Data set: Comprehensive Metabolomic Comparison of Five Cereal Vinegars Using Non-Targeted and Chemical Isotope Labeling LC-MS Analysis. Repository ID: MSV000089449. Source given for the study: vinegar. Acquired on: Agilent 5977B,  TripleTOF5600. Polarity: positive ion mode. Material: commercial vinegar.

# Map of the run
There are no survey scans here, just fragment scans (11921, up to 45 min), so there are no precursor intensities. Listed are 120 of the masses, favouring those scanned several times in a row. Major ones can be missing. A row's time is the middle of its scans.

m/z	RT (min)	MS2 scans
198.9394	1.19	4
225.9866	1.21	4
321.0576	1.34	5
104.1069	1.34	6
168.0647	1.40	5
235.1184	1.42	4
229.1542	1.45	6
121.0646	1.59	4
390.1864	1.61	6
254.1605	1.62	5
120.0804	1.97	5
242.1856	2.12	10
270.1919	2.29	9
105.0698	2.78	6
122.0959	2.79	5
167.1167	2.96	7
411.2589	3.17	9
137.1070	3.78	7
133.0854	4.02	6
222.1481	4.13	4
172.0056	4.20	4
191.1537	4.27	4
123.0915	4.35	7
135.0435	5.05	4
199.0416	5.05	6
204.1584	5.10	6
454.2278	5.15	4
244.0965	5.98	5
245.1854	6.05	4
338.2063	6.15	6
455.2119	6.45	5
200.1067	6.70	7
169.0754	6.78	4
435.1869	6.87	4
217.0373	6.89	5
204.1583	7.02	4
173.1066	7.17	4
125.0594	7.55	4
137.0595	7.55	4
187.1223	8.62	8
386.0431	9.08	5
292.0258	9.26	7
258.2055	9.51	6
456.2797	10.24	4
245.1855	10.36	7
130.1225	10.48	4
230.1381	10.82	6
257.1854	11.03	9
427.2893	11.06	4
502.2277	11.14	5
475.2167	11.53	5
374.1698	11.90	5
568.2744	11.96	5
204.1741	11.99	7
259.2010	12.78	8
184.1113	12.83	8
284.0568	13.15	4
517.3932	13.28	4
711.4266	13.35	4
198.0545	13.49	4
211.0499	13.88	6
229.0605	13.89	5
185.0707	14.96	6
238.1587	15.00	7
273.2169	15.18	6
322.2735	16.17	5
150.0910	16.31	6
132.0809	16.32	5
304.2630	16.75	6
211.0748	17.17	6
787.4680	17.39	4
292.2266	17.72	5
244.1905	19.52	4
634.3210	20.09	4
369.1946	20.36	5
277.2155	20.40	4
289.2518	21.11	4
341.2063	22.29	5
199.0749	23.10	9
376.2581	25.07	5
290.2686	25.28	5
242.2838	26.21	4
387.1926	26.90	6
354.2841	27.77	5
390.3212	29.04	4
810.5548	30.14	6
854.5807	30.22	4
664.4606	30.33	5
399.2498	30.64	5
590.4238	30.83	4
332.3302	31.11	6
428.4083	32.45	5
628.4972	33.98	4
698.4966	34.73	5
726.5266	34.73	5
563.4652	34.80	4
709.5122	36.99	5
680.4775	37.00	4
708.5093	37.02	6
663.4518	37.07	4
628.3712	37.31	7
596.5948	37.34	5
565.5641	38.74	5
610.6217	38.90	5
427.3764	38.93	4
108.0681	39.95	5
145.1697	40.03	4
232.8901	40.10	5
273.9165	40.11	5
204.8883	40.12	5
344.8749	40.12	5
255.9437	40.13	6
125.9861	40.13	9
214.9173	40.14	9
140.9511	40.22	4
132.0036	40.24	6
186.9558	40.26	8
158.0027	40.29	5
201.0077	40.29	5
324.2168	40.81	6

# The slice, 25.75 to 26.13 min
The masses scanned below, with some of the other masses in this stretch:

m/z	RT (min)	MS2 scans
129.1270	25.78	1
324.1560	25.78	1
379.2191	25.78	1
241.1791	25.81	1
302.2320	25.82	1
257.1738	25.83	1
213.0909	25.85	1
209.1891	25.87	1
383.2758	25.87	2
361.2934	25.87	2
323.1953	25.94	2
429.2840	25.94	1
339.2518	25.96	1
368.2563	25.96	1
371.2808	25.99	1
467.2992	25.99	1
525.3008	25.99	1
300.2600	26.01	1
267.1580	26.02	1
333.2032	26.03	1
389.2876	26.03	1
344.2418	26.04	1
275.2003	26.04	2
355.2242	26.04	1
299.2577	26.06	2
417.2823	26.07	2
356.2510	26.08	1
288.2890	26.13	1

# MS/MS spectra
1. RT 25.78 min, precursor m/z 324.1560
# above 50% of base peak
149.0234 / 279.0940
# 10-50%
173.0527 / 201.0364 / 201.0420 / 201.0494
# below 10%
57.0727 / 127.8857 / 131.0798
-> Composition C18H23NNaO3+; not identified further. This ion alone may not settle the call.

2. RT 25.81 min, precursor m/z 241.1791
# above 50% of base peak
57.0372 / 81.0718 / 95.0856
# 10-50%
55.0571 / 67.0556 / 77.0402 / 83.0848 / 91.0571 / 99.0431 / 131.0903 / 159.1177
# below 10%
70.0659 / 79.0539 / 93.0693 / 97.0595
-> Tentative composition C14H25O3+. Some main peaks are unassigned, so the spectrum may be mixed.

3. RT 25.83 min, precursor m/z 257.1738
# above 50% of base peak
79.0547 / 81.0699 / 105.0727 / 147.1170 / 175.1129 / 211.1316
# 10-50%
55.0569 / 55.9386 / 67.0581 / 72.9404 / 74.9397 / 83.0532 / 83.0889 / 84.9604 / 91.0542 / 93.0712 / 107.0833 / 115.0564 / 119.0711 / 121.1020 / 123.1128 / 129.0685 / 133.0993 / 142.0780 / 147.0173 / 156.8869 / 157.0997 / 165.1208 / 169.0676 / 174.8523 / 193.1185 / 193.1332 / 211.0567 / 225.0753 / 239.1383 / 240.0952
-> Ion C14H25O4+, likely [M+H]+ of C14H24O4; structure open.

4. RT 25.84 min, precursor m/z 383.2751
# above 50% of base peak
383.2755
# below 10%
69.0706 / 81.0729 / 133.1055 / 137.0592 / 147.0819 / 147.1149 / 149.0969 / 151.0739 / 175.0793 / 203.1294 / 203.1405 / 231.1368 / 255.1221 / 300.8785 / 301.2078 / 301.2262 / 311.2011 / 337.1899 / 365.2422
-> Small ions: 149.0969 C10H13O+, 69.0706 C5H9+.

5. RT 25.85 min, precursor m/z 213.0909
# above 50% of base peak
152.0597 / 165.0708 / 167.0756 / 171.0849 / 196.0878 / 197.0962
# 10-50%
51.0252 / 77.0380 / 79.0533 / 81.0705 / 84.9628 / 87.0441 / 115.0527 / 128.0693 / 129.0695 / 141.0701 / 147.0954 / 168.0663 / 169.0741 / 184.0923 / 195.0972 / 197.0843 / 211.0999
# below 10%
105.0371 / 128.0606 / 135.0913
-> Ion C14H13O2+, likely [M+H]+ of C14H12O2; structure open. Some main peaks are unassigned, so the spectrum may be mixed.

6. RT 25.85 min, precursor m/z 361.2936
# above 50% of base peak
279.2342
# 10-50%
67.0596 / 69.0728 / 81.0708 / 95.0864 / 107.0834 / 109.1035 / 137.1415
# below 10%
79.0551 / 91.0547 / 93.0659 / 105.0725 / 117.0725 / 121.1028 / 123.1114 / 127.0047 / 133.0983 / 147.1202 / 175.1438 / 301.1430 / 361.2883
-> Tentative composition C20H41O5+.

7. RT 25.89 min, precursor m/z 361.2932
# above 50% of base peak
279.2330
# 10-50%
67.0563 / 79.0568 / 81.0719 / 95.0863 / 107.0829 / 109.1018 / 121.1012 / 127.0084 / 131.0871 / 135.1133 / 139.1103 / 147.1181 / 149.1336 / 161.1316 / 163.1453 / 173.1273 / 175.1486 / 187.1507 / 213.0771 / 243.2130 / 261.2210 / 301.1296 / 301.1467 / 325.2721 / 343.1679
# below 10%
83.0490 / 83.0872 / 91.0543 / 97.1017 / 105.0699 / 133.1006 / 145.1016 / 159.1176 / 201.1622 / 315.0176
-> Tentative composition C20H41O5+.

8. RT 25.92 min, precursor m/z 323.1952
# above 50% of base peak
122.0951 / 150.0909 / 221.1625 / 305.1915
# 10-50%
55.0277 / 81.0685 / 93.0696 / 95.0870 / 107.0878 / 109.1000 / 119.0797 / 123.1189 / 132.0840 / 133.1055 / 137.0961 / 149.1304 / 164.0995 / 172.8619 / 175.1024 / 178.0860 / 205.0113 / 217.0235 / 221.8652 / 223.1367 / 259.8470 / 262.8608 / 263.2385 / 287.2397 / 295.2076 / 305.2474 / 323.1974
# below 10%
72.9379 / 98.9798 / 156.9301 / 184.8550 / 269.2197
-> Small ions: 93.0696 C7H9+.

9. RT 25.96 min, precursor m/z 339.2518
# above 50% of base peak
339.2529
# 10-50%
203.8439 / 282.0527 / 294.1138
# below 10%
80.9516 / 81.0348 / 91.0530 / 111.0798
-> Tentative composition C20H35O4+.

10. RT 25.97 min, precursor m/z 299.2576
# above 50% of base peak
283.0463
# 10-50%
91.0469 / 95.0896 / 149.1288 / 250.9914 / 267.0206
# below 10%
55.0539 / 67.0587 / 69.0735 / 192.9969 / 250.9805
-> Tentative composition C18H35O3+. Some main peaks are unassigned, so the spectrum may be mixed.

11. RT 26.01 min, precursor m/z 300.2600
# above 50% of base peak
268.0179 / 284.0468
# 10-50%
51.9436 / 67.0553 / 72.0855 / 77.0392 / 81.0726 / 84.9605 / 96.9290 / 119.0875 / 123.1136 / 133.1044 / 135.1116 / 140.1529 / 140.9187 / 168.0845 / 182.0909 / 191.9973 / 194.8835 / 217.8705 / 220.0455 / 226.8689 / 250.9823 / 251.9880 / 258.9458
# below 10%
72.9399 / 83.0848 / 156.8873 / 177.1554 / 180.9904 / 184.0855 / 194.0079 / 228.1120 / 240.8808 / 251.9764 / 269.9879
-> Small ions: 83.0848 C6H11+, 77.0392 C6H5+, 67.0553 C5H7+.

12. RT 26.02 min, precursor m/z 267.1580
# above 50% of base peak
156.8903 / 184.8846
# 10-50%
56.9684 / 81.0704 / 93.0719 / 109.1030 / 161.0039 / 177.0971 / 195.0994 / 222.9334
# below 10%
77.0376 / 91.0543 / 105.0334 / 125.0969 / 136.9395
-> Small ions: 125.0969 C8H13O+, 81.0704 C6H9+.

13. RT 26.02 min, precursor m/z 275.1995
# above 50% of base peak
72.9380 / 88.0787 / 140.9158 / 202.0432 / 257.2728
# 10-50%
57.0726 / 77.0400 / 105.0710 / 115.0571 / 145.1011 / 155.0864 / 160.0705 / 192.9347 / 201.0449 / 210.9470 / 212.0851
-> Tentative composition C18H27O2+.

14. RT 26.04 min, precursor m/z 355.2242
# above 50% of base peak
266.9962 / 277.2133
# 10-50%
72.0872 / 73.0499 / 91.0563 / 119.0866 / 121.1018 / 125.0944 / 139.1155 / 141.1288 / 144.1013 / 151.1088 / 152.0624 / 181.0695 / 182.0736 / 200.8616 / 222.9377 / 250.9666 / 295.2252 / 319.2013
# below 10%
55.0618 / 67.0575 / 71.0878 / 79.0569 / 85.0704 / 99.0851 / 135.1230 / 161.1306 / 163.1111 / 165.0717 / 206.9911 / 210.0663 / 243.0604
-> Small ions: 121.1018 C9H13+, 119.0866 C9H11+.

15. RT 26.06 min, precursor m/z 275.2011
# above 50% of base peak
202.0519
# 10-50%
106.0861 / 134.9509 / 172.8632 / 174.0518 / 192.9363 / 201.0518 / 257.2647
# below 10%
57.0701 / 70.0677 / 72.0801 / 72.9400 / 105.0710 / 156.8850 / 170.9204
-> Tentative composition C18H27O2+. The call may need more than this one scan.

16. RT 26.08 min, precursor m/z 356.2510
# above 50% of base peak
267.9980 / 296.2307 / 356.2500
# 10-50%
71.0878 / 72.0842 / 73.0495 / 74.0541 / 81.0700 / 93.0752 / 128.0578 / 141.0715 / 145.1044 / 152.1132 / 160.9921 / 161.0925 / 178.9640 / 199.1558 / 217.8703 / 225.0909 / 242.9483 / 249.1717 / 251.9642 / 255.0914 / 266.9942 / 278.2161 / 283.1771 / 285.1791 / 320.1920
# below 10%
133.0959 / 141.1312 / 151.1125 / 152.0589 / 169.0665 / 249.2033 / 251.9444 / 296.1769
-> Precursor loses C2H4O2 to 296.2307. Small ions: 151.1125 C10H15O+, 81.0700 C6H9+.

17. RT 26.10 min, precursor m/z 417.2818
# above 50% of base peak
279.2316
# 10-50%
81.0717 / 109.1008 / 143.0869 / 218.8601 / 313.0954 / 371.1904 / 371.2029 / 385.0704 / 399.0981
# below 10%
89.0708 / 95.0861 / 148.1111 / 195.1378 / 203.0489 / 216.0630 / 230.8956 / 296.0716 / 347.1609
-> Small ions: 109.1008 C8H13+, 89.0708 C3H9N2O+.

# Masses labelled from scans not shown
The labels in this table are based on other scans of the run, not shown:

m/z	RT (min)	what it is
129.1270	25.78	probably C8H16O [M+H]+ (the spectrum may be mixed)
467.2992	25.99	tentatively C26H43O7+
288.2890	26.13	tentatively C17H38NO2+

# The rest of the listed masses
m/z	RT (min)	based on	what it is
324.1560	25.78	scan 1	probably C18H23NNaO3+
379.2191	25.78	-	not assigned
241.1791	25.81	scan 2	tentatively C14H25O3+ (the spectrum may be mixed)
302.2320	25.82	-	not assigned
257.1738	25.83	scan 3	probably C14H24O4 [M+H]+
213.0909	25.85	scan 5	probably C14H12O2 [M+H]+ (the spectrum may be mixed)
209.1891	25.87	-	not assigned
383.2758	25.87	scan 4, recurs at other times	not assigned (perhaps background, or a peak's tail)
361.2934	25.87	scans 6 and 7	tentatively C20H41O5+
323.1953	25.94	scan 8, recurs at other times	not assigned (perhaps background, or a peak's tail)
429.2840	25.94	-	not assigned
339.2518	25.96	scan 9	tentatively C20H35O4+
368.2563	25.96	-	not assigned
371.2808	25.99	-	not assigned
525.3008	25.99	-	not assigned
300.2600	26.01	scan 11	not assigned
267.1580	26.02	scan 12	not assigned
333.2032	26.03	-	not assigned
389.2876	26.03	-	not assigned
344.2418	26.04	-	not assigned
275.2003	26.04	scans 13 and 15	tentatively C18H27O2+
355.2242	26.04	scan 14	not assigned
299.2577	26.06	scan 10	tentatively C18H35O3+ (the spectrum may be mixed)
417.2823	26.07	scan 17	not assigned
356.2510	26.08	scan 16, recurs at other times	not assigned (perhaps background, or a peak's tail)